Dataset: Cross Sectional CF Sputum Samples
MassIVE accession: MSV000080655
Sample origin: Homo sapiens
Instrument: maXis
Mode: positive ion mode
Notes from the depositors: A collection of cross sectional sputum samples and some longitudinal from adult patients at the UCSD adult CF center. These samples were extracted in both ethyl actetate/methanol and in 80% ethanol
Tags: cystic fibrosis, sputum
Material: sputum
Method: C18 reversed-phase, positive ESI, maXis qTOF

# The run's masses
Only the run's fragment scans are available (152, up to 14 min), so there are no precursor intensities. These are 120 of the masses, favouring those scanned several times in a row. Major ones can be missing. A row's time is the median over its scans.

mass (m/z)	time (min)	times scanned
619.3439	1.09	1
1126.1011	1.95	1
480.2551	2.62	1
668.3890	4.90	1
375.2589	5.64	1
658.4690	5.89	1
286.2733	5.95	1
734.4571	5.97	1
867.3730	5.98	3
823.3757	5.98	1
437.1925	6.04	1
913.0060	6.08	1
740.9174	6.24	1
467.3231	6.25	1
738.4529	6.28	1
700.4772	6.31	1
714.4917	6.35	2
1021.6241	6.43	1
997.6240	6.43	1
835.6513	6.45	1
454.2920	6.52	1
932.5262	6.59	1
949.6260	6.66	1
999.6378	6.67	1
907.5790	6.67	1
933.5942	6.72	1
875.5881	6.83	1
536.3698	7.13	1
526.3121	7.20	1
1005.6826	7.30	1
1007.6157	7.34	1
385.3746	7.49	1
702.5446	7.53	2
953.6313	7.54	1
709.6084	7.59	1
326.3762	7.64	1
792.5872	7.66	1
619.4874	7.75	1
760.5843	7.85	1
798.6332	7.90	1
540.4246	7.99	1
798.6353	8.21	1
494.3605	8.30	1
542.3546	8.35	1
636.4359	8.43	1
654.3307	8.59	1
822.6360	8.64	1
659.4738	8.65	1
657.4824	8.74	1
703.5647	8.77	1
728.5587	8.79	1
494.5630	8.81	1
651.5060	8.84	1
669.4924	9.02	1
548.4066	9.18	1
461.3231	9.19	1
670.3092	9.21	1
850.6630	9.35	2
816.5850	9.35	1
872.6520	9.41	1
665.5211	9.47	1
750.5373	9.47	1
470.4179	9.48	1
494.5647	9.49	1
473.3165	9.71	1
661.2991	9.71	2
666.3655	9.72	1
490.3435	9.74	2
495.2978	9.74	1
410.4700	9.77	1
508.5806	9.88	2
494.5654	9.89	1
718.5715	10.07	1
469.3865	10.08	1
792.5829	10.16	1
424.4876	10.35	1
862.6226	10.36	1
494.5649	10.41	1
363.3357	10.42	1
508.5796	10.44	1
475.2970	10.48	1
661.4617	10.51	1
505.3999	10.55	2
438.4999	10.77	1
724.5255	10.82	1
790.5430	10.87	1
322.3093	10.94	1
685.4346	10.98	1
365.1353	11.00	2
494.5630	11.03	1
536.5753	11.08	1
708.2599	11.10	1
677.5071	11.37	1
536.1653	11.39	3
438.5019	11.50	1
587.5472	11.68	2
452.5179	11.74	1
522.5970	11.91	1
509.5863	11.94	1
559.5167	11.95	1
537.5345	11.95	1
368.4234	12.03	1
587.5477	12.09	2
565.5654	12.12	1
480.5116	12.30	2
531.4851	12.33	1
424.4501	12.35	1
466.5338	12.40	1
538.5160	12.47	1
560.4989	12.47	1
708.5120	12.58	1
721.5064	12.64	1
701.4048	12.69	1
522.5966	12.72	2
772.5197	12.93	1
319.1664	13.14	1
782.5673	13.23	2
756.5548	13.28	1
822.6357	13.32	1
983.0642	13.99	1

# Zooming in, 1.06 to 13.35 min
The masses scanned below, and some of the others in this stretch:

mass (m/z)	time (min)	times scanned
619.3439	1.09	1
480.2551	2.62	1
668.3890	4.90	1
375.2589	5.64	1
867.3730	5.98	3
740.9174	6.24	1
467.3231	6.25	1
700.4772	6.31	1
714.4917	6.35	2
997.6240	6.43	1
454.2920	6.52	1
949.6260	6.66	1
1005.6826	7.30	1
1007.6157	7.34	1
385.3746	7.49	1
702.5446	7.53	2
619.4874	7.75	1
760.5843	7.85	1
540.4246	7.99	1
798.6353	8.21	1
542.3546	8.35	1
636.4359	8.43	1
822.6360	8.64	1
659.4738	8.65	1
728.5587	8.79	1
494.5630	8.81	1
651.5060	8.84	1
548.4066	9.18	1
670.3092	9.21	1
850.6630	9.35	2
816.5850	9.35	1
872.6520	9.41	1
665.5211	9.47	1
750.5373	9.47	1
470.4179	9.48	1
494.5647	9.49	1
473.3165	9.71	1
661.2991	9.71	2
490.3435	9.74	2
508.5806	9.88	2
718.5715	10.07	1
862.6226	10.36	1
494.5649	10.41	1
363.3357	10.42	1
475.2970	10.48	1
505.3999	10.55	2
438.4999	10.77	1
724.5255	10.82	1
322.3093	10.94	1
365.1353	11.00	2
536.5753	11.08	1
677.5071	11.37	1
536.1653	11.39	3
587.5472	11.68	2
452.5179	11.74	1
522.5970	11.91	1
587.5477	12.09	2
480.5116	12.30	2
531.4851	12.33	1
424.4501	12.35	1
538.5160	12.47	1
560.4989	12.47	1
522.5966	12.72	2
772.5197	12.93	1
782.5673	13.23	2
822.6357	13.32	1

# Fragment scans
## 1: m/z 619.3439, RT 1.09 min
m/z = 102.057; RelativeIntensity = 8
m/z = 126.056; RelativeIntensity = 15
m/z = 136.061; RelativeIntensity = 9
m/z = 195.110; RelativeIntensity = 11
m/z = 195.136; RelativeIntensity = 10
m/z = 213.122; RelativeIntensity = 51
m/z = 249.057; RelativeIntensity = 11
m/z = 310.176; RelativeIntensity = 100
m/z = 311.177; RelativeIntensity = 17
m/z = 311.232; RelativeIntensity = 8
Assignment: Possibly a dimer of the ion at 310.176. Small ions: 126.056 C6H8NO2+.

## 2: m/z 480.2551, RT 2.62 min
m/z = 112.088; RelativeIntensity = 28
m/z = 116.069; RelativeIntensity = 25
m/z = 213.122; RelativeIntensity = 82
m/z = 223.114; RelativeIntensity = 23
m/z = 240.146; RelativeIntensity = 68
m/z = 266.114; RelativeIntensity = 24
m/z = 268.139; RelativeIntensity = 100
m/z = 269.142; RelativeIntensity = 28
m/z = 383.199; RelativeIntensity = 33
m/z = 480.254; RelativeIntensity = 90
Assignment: Not annotated.

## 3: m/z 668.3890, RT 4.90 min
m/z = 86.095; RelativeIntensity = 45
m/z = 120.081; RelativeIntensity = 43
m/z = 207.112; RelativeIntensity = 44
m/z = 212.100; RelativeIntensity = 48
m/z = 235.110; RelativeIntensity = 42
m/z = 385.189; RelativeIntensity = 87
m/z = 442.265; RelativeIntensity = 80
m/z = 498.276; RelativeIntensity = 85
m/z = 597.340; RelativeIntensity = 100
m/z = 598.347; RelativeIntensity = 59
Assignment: Small ions: 120.081 C8H10N+. Often a marker: 120.081 (phenylalanine immonium); isomers are possible.

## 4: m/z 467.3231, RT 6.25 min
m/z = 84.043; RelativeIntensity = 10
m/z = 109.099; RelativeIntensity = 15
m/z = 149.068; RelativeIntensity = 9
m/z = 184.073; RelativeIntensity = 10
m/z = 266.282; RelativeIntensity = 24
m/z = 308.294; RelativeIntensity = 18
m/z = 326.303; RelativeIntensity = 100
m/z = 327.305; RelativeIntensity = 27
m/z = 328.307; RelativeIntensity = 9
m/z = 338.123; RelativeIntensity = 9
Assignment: Ion formula probably C22H48N2O6P+. (p = 0.58).
Fragment ions: 266.282 C18H36N+ | 308.294 C20H38NO+ | 326.303 C20H40NO2+

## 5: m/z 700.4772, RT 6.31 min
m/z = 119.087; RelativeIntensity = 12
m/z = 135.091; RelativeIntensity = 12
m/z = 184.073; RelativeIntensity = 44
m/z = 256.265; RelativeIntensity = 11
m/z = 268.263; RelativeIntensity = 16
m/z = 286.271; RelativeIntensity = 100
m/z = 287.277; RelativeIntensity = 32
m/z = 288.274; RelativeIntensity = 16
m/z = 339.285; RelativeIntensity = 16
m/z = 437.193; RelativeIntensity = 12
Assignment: Small ions: 135.091 C8H11N2+.

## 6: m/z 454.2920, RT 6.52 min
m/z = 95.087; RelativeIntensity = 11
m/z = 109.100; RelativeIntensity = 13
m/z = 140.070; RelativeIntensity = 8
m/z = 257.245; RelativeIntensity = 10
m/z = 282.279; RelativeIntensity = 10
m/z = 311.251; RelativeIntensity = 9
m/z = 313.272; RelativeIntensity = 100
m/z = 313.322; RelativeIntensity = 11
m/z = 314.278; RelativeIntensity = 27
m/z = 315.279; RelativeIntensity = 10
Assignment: Lipid: LPE 16:0 (C21H44NO7P, [M+H]+).
Fragment ions: 109.100 C8H13+ | 140.070 C7H10NO2+ | 282.279 C18H36NO+ | 313.272 C19H37O3+

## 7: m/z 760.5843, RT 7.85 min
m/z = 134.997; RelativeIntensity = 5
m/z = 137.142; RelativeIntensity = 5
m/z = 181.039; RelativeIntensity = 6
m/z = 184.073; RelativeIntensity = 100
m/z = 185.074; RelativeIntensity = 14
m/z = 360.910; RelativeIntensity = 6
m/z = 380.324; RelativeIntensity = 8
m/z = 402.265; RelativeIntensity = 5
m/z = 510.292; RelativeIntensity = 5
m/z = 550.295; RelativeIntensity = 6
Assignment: phosphatidylcholine; PC 34:1; C42H82NO8P; [M+H]+. Sum composition; the individual chains are not resolved.
Fragment ions: 402.265 C24H36NO4+

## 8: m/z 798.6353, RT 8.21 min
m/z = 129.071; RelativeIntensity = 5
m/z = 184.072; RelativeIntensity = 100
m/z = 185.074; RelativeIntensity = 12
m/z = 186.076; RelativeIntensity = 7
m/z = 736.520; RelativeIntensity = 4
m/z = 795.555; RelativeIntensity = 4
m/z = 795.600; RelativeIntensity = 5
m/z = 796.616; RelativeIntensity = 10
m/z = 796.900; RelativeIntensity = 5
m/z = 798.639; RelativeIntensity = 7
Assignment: Lipid: PC O-38:3 (C46H88NO7P, [M+H]+). Only the total of carbons and double bonds is known.

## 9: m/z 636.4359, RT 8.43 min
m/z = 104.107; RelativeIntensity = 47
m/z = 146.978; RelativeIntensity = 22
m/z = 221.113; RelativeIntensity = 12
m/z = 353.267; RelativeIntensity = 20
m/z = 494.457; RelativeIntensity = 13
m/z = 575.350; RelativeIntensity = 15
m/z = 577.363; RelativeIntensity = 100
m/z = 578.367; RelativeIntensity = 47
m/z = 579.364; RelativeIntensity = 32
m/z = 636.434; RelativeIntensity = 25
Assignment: Mass differences fit C3H9N to 577.363. Small ions: 104.107 C5H14NO+. Often a marker: 104.107 (choline); isomers are possible.

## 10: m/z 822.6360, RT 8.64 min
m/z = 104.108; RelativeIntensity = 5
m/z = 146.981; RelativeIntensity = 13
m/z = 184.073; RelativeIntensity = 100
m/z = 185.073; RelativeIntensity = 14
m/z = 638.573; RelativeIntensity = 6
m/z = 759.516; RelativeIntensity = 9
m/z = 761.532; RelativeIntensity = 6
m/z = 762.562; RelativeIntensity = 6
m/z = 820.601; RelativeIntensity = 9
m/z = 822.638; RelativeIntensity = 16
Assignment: [M+H]+ of PC O-40:5, C48H88NO7P. (p = 0.91).
Fragment ions: 104.108 C5H14NO+ | 822.638 C48H89NO7P+ (precursor)

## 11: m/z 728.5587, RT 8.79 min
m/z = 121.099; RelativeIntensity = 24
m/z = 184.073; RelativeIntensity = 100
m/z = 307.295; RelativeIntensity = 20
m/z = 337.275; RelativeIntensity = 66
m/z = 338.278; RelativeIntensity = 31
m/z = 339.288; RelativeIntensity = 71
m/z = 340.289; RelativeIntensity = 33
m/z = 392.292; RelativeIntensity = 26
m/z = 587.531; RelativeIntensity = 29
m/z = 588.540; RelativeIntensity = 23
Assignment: Ion formula C41H79NO7P+; adduct and structure open. (p = 0.99). Class: Glycerophospholipids.
Fragment ions: 337.275 C21H37O3+ | 339.288 C21H39O3+ | 392.292 C20H43NO4P+

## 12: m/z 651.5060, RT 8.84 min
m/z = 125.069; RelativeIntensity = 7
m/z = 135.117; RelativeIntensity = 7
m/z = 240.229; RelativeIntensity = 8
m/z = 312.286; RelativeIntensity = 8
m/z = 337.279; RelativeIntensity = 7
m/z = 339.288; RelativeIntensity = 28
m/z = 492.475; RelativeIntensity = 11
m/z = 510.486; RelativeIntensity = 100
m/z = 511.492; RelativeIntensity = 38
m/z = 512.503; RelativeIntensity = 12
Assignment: Mass differences fit C2H8NO4P to 510.486. Small ions: 135.117 C10H15+.

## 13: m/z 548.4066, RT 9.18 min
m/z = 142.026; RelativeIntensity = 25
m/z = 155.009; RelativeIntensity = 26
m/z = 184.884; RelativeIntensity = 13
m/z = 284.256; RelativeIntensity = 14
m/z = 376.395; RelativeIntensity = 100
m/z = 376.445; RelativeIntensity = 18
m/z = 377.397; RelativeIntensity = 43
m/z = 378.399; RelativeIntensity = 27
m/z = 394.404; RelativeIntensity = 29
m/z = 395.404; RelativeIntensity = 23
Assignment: Ion formula probably C29H59NO6P+. This scan alone may not settle the call.

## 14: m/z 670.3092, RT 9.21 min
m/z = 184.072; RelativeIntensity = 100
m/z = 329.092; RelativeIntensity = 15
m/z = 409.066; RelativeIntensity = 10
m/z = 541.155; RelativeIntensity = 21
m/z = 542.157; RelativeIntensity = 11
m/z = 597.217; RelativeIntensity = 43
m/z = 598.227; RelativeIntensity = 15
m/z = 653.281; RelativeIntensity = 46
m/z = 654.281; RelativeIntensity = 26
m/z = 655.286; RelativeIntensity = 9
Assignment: Mass differences fit NH3 to 653.281. Ranked ion formulas (unconfirmed): C36H45N3NaO8+ 0.24.

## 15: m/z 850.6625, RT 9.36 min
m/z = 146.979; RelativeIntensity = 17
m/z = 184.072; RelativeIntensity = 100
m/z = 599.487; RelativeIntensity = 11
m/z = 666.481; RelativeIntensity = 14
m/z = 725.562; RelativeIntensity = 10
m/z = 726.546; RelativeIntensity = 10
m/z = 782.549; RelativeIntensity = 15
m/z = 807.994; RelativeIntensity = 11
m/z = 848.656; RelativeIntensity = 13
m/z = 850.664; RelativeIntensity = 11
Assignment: Ion formula probably C50H93NO7P+. This scan alone may not settle the call.

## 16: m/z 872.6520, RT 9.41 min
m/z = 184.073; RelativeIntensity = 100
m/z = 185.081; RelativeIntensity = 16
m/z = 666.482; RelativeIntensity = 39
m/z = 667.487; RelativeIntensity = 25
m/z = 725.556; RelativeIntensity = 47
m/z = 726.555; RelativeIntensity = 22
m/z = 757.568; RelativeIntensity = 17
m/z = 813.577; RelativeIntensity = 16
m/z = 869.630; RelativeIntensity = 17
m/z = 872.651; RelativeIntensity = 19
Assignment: Ion formula probably C50H92NNaO7P+. This ion alone may not settle the call. (p = 0.66).
Fragment ions: 185.081 C9H13O4+ | 726.555 C43H78NNaO4P+ | 813.577 C47H83NaO7P+ | 872.651 C50H92NNaO7P+ (precursor)

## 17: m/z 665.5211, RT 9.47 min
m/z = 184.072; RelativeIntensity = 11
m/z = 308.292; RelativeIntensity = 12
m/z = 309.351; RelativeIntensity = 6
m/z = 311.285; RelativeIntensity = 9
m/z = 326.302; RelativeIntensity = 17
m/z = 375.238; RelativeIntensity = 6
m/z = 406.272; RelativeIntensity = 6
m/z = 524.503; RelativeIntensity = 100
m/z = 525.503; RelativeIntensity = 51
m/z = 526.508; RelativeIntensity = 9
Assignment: Ion formula probably C35H74N2O7P+. (p = 0.63).
Fragment ions: 309.351 C22H45+ | 406.272 C20H41NO5P+ | 524.503 C33H66NO3+

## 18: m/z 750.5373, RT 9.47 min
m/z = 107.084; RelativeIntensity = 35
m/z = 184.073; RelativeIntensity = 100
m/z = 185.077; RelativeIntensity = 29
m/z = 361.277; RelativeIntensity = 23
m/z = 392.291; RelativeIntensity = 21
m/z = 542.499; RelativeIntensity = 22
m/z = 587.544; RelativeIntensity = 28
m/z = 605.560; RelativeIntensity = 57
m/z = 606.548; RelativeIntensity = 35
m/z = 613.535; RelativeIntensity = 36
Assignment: Ion formula probably C43H77NO7P+. This scan alone may not settle the call. (p = 0.52).
Fragment ions: 361.277 C26H35N+• | 392.291 C20H43NO4P+ | 606.548 C38H72NO4+

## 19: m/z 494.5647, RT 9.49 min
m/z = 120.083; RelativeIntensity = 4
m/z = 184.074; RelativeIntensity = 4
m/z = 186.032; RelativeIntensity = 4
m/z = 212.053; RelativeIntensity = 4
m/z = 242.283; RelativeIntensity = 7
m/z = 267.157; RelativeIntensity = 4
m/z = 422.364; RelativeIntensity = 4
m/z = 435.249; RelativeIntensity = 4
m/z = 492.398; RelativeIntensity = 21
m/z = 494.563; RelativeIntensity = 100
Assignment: Ion formula probably C34H72N+.

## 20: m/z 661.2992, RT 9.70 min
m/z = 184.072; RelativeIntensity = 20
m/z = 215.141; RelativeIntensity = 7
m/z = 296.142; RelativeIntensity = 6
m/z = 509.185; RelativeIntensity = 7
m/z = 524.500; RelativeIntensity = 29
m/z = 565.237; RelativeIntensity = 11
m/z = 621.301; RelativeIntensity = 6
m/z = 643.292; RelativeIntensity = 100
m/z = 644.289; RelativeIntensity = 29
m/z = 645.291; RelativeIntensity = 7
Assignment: C37H38FN8O3+ fits the precursor's mass; [M+H]+ of C37H37FN8O3. Structure not assigned.
Fragment ions: 215.141 C8H16FN6+ | 621.301 C36H38FN6O3+ | 643.292 C37H36FN8O2+

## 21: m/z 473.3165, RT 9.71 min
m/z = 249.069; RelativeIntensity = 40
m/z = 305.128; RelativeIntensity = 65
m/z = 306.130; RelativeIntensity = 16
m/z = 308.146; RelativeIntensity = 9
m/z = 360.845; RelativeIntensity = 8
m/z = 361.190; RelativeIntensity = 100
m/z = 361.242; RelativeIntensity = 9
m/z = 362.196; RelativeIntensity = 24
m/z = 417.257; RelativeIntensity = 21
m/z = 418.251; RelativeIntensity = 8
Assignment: Likely formula C29H45O3P ([M+H]+, ion C29H46O3P+). (p = 0.87). Class: Benzene and substituted derivatives.
Chance of each structure for C29H45O3P [M+H]+: CC(C)(C)c1ccc(OP(C)(=O)Oc2ccc(C(C)(C)C)cc2C(C)(C)C)c(C(C)(C)C)c1: 0.25 | bis(2,4-ditert-butylphenyl) methyl phosphite, COP(Oc1ccc(C(C)(C)C)cc1C(C)(C)C)Oc1ccc(C(C)(C)C)cc1C(C)(C)C: 0.14 | Cc1cc(C(C)(C)C)c(OP(O)Oc2ccc(C(C)(C)C)cc2C(C)(C)C)c(C(C)(C)C)c1: 0.11 | other: 0.50
Fragment ions: 305.128 C17H22O3P+ | 361.190 C21H30O3P+ | 417.257 C25H38O3P+

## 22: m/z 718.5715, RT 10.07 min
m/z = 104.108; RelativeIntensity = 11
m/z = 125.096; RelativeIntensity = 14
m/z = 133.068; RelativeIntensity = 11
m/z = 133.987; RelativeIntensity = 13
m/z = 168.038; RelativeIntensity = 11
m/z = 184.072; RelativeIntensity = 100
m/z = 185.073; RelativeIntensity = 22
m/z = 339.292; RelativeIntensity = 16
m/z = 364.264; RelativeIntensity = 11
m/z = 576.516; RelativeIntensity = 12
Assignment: Level 3: PC O-32:1 | C40H80NO7P | [M+H]+. Only the total of carbons and double bonds is known.
Fragment ions: 104.108 C5H14NO+ | 125.096 C8H13O+ | 339.292 C24H37N+• | 364.264 C25H34NO+

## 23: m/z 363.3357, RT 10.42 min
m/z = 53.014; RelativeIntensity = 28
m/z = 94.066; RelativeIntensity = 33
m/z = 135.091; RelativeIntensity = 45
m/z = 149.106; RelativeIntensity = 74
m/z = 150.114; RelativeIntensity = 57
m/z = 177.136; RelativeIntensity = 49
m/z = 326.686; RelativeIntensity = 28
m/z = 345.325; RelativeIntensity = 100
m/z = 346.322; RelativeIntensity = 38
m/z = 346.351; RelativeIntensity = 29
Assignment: Mass differences fit H2O to 345.325. Small ions: 135.091 C8H11N2+, 53.014 C2HN2+.

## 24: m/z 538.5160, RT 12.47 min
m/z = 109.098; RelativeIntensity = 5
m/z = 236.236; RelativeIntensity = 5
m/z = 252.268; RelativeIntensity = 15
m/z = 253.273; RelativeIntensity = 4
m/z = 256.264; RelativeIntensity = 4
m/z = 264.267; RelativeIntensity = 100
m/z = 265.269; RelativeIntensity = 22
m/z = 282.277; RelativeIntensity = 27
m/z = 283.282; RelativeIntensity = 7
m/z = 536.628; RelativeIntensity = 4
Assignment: Lipid: Cer 18:1;O2/16:0 (C34H67NO3, [M+H]+). Double-bond positions are not determined.
Fragment ions: 236.236 C16H30N+ | 252.268 C17H34N+ | 264.267 C18H34N+

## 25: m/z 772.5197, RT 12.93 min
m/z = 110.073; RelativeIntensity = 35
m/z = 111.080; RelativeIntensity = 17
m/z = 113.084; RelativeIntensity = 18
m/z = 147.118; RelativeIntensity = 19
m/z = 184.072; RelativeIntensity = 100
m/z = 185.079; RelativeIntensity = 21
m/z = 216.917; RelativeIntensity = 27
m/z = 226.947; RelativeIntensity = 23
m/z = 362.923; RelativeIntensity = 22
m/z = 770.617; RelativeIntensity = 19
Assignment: Unassigned.

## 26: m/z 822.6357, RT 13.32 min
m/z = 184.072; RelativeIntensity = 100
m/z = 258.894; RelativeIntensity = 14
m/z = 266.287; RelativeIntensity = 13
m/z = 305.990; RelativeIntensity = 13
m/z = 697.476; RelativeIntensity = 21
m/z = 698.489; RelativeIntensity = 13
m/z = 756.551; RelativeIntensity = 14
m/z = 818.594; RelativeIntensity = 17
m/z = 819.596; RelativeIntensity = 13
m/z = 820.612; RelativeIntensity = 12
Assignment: [M+H]+ of PC O-40:5, C48H88NO7P (rule-based lipid annotation).

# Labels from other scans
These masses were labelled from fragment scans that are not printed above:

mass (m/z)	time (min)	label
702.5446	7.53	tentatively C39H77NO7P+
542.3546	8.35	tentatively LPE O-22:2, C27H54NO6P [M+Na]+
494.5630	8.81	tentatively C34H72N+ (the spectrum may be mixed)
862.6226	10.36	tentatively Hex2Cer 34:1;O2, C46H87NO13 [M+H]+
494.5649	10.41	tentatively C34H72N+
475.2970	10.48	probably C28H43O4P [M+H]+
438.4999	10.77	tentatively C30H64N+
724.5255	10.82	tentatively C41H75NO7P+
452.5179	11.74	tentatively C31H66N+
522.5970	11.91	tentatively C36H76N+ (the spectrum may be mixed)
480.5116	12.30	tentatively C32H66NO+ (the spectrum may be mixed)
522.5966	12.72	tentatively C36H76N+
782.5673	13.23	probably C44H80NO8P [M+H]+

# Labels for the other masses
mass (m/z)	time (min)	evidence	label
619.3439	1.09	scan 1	unknown
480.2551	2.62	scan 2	unknown
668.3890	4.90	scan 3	unknown
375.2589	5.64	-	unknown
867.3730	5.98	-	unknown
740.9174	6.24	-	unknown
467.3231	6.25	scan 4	tentatively C22H48N2O6P+
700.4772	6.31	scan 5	unknown
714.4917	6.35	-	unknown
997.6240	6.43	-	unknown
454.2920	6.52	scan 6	LPE 16:0, C21H44NO7P [M+H]+
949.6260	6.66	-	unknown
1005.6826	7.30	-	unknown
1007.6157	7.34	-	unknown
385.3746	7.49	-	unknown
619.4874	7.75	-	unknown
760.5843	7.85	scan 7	PC 34:1, C42H82NO8P [M+H]+
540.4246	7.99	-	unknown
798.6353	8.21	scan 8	PC O-38:3, C46H88NO7P [M+H]+
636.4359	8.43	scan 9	unknown
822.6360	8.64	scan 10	PC O-40:5, C48H88NO7P [M+H]+
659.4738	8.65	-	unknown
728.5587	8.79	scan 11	C41H79NO7P+
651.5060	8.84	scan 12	unknown
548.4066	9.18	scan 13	tentatively C29H59NO6P+
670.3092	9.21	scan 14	unknown
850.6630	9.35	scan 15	tentatively C50H93NO7P+
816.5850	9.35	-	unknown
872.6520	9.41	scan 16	tentatively C50H92NNaO7P+
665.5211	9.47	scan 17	tentatively C35H74N2O7P+
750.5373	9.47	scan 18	tentatively C43H77NO7P+
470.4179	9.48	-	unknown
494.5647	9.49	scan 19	tentatively C34H72N+
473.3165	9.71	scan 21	probably C29H45O3P [M+H]+
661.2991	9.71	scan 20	probably C37H37FN8O3 [M+H]+
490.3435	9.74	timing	probably [M+NH4]+ of the molecule that gives 473.3165 (C29H45O3P)
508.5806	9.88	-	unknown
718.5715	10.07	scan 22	PC O-32:1, C40H80NO7P [M+H]+
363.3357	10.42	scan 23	unknown
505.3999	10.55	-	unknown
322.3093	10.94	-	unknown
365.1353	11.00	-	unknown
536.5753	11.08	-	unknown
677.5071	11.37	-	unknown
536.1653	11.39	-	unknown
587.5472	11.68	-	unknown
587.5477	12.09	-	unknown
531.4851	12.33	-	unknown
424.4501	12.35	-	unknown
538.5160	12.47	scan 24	Cer 18:1;O2/16:0, C34H67NO3 [M+H]+
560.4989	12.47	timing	probably [M+Na]+ of the molecule that gives 538.5160 (Cer 18:1;O2/16:0)
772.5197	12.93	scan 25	unknown
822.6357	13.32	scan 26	PC O-40:5, C48H88NO7P [M+H]+

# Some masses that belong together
- At 9.71 min, 2 masses probably come from one molecule, C29H45O3P: 473.3165 [M+H]+ and 490.3435 [M+NH4]+.
- At 12.47 min, 2 masses probably come from one molecule, Cer 18:1;O2/16:0 (C34H67NO3): 538.5160 [M+H]+ and 560.4989 [M+Na]+.